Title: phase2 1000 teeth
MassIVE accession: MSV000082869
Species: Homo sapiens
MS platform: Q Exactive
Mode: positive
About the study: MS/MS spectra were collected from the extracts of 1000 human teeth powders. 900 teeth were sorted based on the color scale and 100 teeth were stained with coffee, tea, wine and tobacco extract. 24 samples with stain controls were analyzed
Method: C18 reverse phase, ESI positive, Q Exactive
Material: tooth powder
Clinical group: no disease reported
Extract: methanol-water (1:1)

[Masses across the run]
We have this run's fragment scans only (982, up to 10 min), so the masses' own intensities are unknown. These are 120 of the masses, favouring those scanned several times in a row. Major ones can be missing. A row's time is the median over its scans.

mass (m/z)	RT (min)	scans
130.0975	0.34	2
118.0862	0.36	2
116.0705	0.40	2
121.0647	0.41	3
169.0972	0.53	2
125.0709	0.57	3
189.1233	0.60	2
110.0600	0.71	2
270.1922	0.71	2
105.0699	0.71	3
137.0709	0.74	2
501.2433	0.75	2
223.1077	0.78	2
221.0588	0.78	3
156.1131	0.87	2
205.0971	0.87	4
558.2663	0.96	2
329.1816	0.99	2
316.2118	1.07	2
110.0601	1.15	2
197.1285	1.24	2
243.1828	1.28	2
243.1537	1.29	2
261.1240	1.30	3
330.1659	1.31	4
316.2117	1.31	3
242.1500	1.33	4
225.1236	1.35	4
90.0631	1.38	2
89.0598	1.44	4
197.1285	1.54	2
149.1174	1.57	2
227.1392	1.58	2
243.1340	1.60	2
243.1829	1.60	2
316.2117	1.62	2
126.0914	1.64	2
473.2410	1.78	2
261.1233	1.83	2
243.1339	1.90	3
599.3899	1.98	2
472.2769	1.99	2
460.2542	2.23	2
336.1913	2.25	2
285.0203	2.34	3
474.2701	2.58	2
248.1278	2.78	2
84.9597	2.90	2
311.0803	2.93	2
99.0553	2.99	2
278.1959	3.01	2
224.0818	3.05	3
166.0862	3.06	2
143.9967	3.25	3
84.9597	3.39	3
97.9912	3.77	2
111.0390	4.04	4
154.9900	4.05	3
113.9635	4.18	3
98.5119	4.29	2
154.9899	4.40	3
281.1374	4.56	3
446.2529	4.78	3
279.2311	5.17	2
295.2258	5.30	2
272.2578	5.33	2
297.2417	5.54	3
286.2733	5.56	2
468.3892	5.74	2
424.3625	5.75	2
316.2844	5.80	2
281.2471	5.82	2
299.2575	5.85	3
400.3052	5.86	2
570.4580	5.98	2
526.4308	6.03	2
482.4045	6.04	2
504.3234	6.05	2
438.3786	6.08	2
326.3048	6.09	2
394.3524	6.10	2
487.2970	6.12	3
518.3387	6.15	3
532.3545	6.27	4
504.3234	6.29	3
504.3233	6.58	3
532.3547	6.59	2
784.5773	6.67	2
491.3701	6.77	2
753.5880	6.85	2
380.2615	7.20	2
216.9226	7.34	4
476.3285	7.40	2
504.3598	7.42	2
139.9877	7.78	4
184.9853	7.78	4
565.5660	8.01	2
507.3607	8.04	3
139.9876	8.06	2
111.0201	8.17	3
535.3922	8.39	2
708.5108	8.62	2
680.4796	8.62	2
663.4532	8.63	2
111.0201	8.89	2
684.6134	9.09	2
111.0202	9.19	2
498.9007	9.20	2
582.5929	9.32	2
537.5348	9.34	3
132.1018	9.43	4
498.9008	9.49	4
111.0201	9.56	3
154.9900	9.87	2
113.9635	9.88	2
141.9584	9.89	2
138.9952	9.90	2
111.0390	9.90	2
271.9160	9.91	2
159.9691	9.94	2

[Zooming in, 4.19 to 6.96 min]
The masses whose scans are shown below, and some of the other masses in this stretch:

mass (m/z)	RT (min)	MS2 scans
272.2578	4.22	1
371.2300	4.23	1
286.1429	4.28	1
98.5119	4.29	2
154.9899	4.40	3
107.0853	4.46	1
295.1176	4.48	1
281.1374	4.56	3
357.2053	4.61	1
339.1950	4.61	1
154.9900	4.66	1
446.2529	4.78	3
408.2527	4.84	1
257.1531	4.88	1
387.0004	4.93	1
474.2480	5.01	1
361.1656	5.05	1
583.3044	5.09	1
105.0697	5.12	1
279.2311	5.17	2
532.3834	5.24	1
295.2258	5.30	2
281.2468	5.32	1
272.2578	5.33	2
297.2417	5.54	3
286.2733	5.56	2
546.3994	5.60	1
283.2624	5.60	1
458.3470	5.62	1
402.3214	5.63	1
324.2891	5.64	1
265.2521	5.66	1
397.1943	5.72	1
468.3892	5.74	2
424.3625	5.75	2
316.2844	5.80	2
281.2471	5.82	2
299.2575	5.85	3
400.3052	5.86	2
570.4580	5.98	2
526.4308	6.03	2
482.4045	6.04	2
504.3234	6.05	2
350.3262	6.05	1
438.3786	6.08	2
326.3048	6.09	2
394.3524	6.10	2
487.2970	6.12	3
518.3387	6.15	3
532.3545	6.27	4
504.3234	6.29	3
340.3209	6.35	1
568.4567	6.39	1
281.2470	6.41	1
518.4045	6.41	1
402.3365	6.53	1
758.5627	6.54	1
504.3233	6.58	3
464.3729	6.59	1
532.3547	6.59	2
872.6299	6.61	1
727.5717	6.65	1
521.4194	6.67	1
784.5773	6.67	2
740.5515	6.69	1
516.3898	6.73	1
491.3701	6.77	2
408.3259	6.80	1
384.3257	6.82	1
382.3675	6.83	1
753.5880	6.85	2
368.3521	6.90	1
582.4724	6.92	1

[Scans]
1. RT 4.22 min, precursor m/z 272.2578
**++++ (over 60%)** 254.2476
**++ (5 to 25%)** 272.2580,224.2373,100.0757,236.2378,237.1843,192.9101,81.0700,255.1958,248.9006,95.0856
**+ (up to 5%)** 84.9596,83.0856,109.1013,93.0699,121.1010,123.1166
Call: Ion C16H34NO2+, likely [M+H]+ of C16H33NO2; structure open.
Peak formulas, by exact mass:
- 272.2580 C16H34NO2+ (precursor)
- 254.2476 C16H32NO+ loss of H2O
- 236.2378 C16H30N+ loss of 2 H2O
- 224.2373 C15H30N+ loss of CH4O2
- 109.1013 C8H13+
- 100.0757 C5H10NO+
- 95.0856 C7H11+
- 83.0856 C6H11+
- 81.0700 C6H9+

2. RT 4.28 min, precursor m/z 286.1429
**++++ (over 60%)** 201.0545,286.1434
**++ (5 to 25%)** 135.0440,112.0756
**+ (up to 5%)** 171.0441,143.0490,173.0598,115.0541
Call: [M+H]+, C17H19NO3, O=C(C=CC=Cc1ccc2c(c1)OCO2)N1CCCCC1, Piperine [level 2]. (Alkaloids and derivatives).
Peak formulas, by exact mass:
- 286.1434 C17H20NO3+ (precursor)
- 201.0545 C12H9O3+ from *C(=O)C=CC=Cc1ccc2c(c1)OCO2
- 173.0598 C11H9O2+ from *C=CC=Cc1ccc2c(c1)OCO2
- 171.0441 C11H7O2+
- 143.0490 C10H7O+
- 135.0440 C8H7O2+
- 115.0541 C9H7+
- 112.0756 C6H10NO+ from *C(=O)N1CCCCC1

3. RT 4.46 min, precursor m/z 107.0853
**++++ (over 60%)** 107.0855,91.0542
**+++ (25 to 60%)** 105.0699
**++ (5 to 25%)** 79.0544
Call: The ion is C8H11+.
Peak formulas, by exact mass:
- 107.0855 C8H11+ (precursor)
- 91.0542 C7H7+ loss of CH4
- 79.0544 C6H7+ loss of C2H4

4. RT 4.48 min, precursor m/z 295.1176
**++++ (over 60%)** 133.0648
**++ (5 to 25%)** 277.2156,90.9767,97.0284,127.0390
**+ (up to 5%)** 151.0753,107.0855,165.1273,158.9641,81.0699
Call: The ion is C15H19O6+.
Peak formulas, by exact mass:
- 151.0753 C9H11O2+
- 133.0648 C9H9O+
- 127.0390 C6H7O3+
- 107.0855 C8H11+
- 97.0284 C5H5O2+

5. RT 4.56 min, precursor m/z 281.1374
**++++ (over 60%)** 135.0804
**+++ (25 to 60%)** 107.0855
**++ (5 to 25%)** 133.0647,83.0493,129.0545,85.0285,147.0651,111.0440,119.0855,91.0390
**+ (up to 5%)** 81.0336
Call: The ion is C15H21O5+.
Possible structures for C15H22O6 [M+H-H2O]+ (probability):
- Cc1ccc(C2OC(CO)C(O)C(C(O)CO)O2)cc1C (9%)
- Cc1ccc(C2OCC(O)C(C(O)C(O)CO)O2)c(C)c1 (5%)
- other (86%)
Peak formulas, by exact mass:
- 147.0651 C6H11O4+
- 135.0804 C9H11O+
- 133.0647 C9H9O+
- 129.0545 C6H9O3+
- 119.0855 C9H11+
- 111.0440 C6H7O2+
- 107.0855 C8H11+
- 91.0390 C3H7O3+
- 85.0285 C4H5O2+
- 83.0493 C5H7O+
- 81.0336 C5H5O+

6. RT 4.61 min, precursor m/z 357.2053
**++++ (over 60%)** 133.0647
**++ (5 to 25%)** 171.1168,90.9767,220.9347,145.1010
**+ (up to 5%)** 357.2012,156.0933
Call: The ion is C22H29O4+. Class: Benzene and substituted derivatives.
Peak formulas, by exact mass:
- 171.1168 C13H15+
- 145.1010 C11H13+
- 133.0647 C9H9O+

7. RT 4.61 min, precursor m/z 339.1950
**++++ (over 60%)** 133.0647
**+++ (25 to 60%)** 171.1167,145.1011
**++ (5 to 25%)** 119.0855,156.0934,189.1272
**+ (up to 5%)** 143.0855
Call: The ion is C22H27O3+. Class: Benzene and substituted derivatives.
Peak formulas, by exact mass:
- 189.1272 C13H17O+
- 171.1167 C13H15+
- 156.0934 C12H12+•
- 145.1011 C11H13+
- 133.0647 C9H9O+
- 119.0855 C9H11+

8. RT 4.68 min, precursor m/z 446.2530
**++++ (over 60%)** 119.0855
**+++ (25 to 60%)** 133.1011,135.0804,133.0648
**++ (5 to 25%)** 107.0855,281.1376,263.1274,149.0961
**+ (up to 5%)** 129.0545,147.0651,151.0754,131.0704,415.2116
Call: Ion C25H36NO6+, likely [M+NH4]+ of C25H32O6; structure open.
Possible structures for C25H32O6 [M+NH4]+ (probability):
- Cc1ccc(C2OC3COC(c4ccc(C(C)C)cc4)OC3C(C(O)CO)O2)cc1C (19%)
- Cc1ccc(C2OCC3OC(c4ccc(C(C)C)cc4)OC(C(O)CO)C3O2)cc1C (10%)
- Cc1ccc(C2OC(C(O)CO)C3OC(c4ccc(C)c(C)c4)OC(C)C3O2)cc1C (5%)
- other (66%)
Peak formulas, by exact mass:
- 281.1376 C15H21O5+
- 263.1274 C15H19O4+
- 151.0754 C9H11O2+
- 149.0961 C10H13O+
- 147.0651 C6H11O4+
- 135.0804 C9H11O+
- 133.1011 C10H13+
- 133.0648 C9H9O+
- 129.0545 C6H9O3+
- 119.0855 C9H11+
- 107.0855 C8H11+

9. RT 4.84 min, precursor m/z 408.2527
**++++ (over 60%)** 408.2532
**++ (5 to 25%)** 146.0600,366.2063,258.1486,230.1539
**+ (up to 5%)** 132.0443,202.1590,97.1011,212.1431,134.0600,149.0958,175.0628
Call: The ion is C26H34NO3+.
Peak formulas, by exact mass:
- 408.2532 C26H34NO3+ (precursor)
- 366.2063 C23H28NO3+ loss of C3H6
- 258.1486 C16H20NO2+
- 230.1539 C15H20NO+
- 212.1431 C15H18N+
- 202.1590 C14H20N+
- 146.0600 C9H8NO+
- 134.0600 C8H8NO+
- 132.0443 C8H6NO+
- 97.1011 C7H13+

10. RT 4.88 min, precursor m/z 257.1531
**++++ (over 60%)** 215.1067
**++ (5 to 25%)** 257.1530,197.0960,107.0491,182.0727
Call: The ion is C17H21O2+. Class: Prenol lipids.
Peak formulas, by exact mass:
- 257.1530 C17H21O2+ (precursor)
- 215.1067 C14H15O2+ loss of C3H6
- 197.0960 C14H13O+ loss of C3H8O
- 107.0491 C7H7O+

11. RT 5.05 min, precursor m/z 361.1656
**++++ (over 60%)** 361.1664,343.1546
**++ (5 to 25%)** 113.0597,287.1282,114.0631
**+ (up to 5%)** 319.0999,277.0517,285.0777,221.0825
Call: Ion formula probably C20H26NO3S+. What was isolated is the M+1 isotope of that ion.

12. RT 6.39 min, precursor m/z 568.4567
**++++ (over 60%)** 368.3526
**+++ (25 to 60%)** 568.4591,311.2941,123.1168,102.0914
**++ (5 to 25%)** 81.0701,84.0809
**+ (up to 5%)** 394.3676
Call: The ion is C33H62NO6+. Class: Fatty Acyls.
Peak formulas, by exact mass:
- 568.4591 C33H62NO6+ (precursor)
- 394.3676 C25H48NO2+
- 368.3526 C23H46NO2+
- 311.2941 C20H39O2+
- 123.1168 C9H15+
- 102.0914 C5H12NO+
- 84.0809 C5H10N+
- 81.0701 C6H9+

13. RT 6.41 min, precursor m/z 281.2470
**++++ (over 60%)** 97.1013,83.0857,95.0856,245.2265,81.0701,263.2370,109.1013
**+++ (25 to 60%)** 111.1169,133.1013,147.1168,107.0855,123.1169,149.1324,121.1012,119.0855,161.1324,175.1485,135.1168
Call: The ion is C18H33O2+. Class: Fatty Acyls.
Peak formulas, by exact mass:
- 263.2370 C18H31O+ loss of H2O
- 245.2265 C18H29+ loss of 2 H2O
- 149.1324 C11H17+
- 147.1168 C11H15+
- 135.1168 C10H15+
- 133.1013 C10H13+
- 123.1169 C9H15+
- 121.1012 C9H13+
- 119.0855 C9H11+
- 111.1169 C8H15+
- 109.1013 C8H13+
- 107.0855 C8H11+
- 97.1013 C7H13+
- 95.0856 C7H11+
- 83.0857 C6H11+
- 81.0701 C6H9+

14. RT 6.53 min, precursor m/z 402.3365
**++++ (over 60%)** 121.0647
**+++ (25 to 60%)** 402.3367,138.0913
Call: Ion C26H44NO2+, likely [M+H]+ of C26H43NO2; structure open. Class: Phenols.
Peak formulas, by exact mass:
- 402.3367 C26H44NO2+ (precursor)
- 138.0913 C8H12NO+
- 121.0647 C8H9O+

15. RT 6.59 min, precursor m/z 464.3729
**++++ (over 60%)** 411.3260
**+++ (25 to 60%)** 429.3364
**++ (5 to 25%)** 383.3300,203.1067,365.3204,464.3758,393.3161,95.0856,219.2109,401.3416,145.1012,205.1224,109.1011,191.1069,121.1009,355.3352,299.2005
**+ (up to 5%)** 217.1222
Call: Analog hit: cholestan-6-oxo-3,5-diol (LMST01010126) | CC(C)CCCC(C)C1CCC2C3CC(=O)C4(O)CC(O)CCC4(C)C3CCC12C | [M+NH4]+ | delta +27.9949 | +CO. Ion C28H50NO4+, neutral C28H46O4. The link is tentative.
Peak formulas, by exact mass:
- 464.3758 C28H50NO4+ (precursor)
- 429.3364 C28H45O3+ loss of H2O + NH3
- 411.3260 C28H43O2+ loss of 2 H2O + NH3
- 401.3416 C27H45O2+ loss of CH5NO2
- 393.3161 C28H41O+
- 383.3300 C27H43O+
- 365.3204 C27H41+
- 355.3352 C26H43+
- 217.1222 C14H17O2+
- 203.1067 C13H15O2+
- 145.1012 C11H13+
- 121.1009 C9H13+
- 109.1011 C8H13+
- 95.0856 C7H11+

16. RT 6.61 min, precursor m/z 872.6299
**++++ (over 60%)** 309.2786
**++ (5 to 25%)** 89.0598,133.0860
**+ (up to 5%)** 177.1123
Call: Ion C44H90NO15+, likely [M+NH4]+ of C44H86O15; structure open.
Possible structures for C44H86O15 [M+NH4]+ (probability):
- CCCCCCCCC=CCCCCCCCC(=O)OCCOCCOCCOCCOCCOCCOCCOCCOCCOCCOCCOCCOCCO (in silico) (20%)
- other (80%)
Peak formulas, by exact mass:
- 309.2786 C20H37O2+
- 133.0860 C6H13O3+
- 89.0598 C4H9O2+

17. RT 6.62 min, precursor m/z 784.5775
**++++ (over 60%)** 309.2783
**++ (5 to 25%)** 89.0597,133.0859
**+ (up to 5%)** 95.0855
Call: Ion C40H82NO13+, likely [M+NH4]+ of C40H78O13; structure open.
Possible structures for C40H78O13 [M+NH4]+ (probability):
- CCCCCCCCC=CCCCCCCCC(=O)OCCOCCOCCOCCOCCOCCOCCOCCOCCOCCOCCO (in silico) (20%)
- other (80%)
Peak formulas, by exact mass:
- 309.2783 C20H37O2+
- 133.0859 C6H13O3+
- 89.0597 C4H9O2+

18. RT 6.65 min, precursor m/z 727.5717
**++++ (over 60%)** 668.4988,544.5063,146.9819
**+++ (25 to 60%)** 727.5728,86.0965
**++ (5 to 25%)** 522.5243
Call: Ion C39H81N2NaO6P+, likely [M+Na]+ of C39H81N2O6P; structure open.
Peak formulas, by exact mass:
- 727.5728 C39H81N2NaO6P+ (precursor)
- 668.4988 C36H72NNaO6P+ loss of C3H9N
- 544.5063 C34H67NNaO2+
- 522.5243 C34H68NO2+
- 146.9819 C2H5NaO4P+
- 86.0965 C5H12N+

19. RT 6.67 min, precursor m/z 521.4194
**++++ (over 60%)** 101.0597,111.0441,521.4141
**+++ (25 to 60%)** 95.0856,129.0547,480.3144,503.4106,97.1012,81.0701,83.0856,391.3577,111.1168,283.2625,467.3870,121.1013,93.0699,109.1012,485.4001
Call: Ion formula probably C32H57O5+.
Peak formulas, by exact mass:
- 521.4141 C32H57O5+ (precursor)
- 503.4106 C32H55O4+ loss of H2O
- 485.4001 C32H53O3+ loss of 2 H2O
- 467.3870 C32H51O2+ loss of 3 H2O
- 391.3577 C26H47O2+
- 283.2625 C18H35O2+
- 129.0547 C6H9O3+
- 121.1013 C9H13+
- 111.1168 C8H15+
- 111.0441 C6H7O2+
- 109.1012 C8H13+
- 101.0597 C5H9O2+
- 97.1012 C7H13+
- 95.0856 C7H11+
- 93.0699 C7H9+
- 83.0856 C6H11+
- 81.0701 C6H9+

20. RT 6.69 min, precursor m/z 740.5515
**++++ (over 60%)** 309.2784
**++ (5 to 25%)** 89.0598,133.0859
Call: Ion C38H78NO12+, likely [M+NH4]+ of C38H74O12; structure open. Class: Fatty Acyls.
Possible structures for C38H74O12 [M+NH4]+ (probability):
- CCCCCCCCC=CCCCCCCCC(=O)OCCOCCOCCOCCOCCOCCOCCOCCOCCOCCO (in silico) (22%)
- other (78%)
Peak formulas, by exact mass:
- 309.2784 C20H37O2+
- 133.0859 C6H13O3+
- 89.0598 C4H9O2+

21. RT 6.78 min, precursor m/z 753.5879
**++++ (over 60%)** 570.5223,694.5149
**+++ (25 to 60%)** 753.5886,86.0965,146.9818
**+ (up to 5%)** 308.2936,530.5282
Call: Lipid SM 36:1;O2 (C41H83N2O6P, [M+Na]+); chains and positions are not fixed.
Peak formulas, by exact mass:
- 753.5886 C41H83N2NaO6P+ (precursor)
- 694.5149 C38H74NNaO6P+ loss of C3H9N
- 146.9818 C2H5NaO4P+
- 86.0965 C5H12N+

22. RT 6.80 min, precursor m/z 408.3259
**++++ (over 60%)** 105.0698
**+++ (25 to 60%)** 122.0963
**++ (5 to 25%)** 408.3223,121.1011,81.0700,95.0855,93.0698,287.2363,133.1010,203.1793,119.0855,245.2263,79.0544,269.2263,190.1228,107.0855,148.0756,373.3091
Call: Ion C28H42NO+, likely [M+H]+ of C28H41NO; structure open. Class: Fatty Acyls.
Peak formulas, by exact mass:
- 408.3223 C28H42NO+ (precursor)
- 287.2363 C20H31O+
- 269.2263 C20H29+
- 245.2263 C18H29+
- 203.1793 C15H23+
- 190.1228 C12H16NO+
- 148.0756 C9H10NO+
- 133.1010 C10H13+
- 122.0963 C8H12N+
- 121.1011 C9H13+
- 119.0855 C9H11+
- 107.0855 C8H11+
- 105.0698 C8H9+
- 95.0855 C7H11+
- 93.0698 C7H9+
- 81.0700 C6H9+
- 79.0544 C6H7+

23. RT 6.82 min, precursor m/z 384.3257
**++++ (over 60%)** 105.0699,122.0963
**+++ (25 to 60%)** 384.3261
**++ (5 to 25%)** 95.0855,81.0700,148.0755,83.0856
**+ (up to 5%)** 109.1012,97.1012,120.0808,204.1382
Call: Ion C26H42NO+, likely [M+H]+ of C26H41NO; structure open. Class: Fatty Acyls.
Peak formulas, by exact mass:
- 384.3261 C26H42NO+ (precursor)
- 148.0755 C9H10NO+
- 122.0963 C8H12N+
- 109.1012 C8H13+
- 105.0699 C8H9+
- 97.1012 C7H13+
- 95.0855 C7H11+
- 83.0856 C6H11+
- 81.0700 C6H9+

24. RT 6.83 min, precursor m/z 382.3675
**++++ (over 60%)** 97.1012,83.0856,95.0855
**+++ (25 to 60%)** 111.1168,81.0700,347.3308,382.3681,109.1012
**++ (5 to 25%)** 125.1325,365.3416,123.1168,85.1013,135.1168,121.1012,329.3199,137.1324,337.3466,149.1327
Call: The ion is C24H48NO2+.
Peak formulas, by exact mass:
- 382.3681 C24H48NO2+ (precursor)
- 365.3416 C24H45O2+ loss of NH3
- 347.3308 C24H43O+ loss of H2O + NH3
- 337.3466 C23H45O+ loss of CH3NO
- 329.3199 C24H41+ loss of 2 H2O + NH3
- 149.1327 C11H17+
- 137.1324 C10H17+
- 135.1168 C10H15+
- 125.1325 C9H17+
- 123.1168 C9H15+
- 121.1012 C9H13+
- 111.1168 C8H15+
- 109.1012 C8H13+
- 97.1012 C7H13+
- 95.0855 C7H11+
- 85.1013 C6H13+
- 83.0856 C6H11+
- 81.0700 C6H9+

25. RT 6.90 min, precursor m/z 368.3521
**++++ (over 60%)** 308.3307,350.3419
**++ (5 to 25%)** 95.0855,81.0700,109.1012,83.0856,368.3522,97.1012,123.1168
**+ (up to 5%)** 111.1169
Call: The ion is C23H46NO2+.
Peak formulas, by exact mass:
- 368.3522 C23H46NO2+ (precursor)
- 350.3419 C23H44NO+ loss of H2O
- 308.3307 C21H42N+ loss of C2H4O2
- 123.1168 C9H15+
- 111.1169 C8H15+
- 109.1012 C8H13+
- 97.1012 C7H13+
- 95.0855 C7H11+
- 83.0856 C6H11+
- 81.0700 C6H9+

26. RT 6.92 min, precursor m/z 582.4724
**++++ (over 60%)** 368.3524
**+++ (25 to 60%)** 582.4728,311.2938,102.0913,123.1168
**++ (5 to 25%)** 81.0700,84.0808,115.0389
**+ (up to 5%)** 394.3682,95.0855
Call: The ion is C34H64NO6+.
Peak formulas, by exact mass:
- 582.4728 C34H64NO6+ (precursor)
- 394.3682 C25H48NO2+
- 368.3524 C23H46NO2+
- 311.2938 C20H39O2+
- 123.1168 C9H15+
- 115.0389 C5H7O3+
- 102.0913 C5H12NO+
- 84.0808 C5H10N+
- 81.0700 C6H9+

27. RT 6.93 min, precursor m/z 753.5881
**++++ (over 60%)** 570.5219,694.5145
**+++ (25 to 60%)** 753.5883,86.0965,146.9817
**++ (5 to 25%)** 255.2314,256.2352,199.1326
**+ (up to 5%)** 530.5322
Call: Lipid SM 36:1;O2 (C41H83N2O6P, [M+Na]+); chains and positions are not fixed.
Peak formulas, by exact mass:
- 753.5883 C41H83N2NaO6P+ (precursor)
- 694.5145 C38H74NNaO6P+ loss of C3H9N
- 570.5219 C36H69NNaO2+
- 255.2314 C16H31O2+
- 146.9817 C2H5NaO4P+
- 86.0965 C5H12N+

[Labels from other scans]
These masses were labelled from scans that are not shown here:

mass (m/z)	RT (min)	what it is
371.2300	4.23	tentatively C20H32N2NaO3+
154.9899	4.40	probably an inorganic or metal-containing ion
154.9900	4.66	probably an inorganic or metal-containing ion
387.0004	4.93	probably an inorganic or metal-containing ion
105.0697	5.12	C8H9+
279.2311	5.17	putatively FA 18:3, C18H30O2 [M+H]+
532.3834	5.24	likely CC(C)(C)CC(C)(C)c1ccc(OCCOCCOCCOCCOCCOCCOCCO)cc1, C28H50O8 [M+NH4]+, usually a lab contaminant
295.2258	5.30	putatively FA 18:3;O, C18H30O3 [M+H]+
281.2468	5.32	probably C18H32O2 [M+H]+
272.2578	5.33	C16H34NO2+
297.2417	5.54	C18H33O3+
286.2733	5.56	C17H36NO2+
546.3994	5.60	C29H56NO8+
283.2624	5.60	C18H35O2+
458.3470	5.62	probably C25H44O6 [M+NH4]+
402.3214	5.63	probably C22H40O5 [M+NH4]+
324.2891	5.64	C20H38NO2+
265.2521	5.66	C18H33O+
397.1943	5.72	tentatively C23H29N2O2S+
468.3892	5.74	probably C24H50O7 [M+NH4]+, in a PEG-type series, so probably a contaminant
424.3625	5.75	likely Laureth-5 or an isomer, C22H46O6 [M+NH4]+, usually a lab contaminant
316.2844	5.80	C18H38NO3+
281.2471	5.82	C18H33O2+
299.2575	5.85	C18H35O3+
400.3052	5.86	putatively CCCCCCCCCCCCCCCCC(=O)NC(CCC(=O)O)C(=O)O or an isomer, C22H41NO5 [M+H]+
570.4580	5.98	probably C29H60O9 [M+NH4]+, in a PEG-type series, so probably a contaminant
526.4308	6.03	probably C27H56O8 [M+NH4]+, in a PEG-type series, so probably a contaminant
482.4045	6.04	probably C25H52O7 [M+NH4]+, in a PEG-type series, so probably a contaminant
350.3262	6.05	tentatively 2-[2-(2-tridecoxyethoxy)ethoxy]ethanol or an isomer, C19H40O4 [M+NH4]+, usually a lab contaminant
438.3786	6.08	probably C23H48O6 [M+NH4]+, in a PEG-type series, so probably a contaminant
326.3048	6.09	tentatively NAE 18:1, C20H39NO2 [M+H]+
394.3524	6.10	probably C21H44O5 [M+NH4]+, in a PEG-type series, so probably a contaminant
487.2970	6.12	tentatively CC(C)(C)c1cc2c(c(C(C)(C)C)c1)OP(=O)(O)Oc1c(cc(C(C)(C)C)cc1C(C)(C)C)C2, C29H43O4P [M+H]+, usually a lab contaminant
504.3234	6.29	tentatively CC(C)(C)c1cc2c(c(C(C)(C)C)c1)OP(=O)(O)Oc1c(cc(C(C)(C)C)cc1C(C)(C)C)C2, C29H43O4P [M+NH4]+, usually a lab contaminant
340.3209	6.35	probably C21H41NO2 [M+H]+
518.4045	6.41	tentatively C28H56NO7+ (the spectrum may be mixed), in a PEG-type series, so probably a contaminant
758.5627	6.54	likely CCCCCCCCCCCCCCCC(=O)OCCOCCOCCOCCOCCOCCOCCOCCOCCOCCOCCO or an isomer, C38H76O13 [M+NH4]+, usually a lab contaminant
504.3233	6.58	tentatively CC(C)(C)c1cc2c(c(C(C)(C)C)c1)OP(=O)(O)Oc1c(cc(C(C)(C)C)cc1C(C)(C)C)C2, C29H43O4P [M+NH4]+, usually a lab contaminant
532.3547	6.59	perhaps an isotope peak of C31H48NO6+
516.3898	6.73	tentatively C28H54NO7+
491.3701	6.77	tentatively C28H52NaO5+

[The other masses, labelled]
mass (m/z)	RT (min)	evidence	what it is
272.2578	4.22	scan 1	probably C16H33NO2 [M+H]+
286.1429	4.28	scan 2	putatively Piperine, C17H19NO3 [M+H]+
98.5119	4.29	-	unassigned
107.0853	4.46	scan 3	C8H11+
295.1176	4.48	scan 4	C15H19O6+
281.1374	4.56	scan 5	C15H21O5+
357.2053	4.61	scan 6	C22H29O4+
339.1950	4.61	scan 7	C22H27O3+
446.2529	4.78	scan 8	probably C25H32O6 [M+NH4]+
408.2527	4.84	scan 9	C26H34NO3+
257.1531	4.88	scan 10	C17H21O2+
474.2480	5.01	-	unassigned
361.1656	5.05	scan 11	perhaps an isotope peak of C20H26NO3S+
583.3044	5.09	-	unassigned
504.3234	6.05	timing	probably [M+NH4]+ of the molecule that gives 487.2970 (C29H43O4P), usually a lab contaminant
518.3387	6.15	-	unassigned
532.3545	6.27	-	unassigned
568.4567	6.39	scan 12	C33H62NO6+
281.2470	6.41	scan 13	C18H33O2+
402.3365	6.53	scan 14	probably C26H43NO2 [M+H]+
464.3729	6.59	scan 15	probably C28H46O4 [M+NH4]+
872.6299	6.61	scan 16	probably C44H86O15 [M+NH4]+
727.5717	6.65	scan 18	probably C39H81N2O6P [M+Na]+
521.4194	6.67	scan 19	tentatively C32H57O5+
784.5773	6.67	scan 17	probably C40H78O13 [M+NH4]+
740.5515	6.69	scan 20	probably C38H74O12 [M+NH4]+
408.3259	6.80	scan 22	probably C28H41NO [M+H]+
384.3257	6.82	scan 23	probably C26H41NO [M+H]+
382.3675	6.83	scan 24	C24H48NO2+
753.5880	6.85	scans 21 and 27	SM 36:1;O2, C41H83N2O6P [M+Na]+
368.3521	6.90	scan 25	C23H46NO2+
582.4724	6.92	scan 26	C34H64NO6+

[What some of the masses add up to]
- At 6.12 min, 2 masses probably come from one molecule, tentatively CC(C)(C)c1cc2c(c(C(C)(C)C)c1)OP(=O)(O)Oc1c(cc(C(C)(C)C)cc1C(C)(C)C)C2 (C29H43O4P), usually a lab contaminant: 487.2970 [M+H]+ and 504.3234 [M+NH4]+.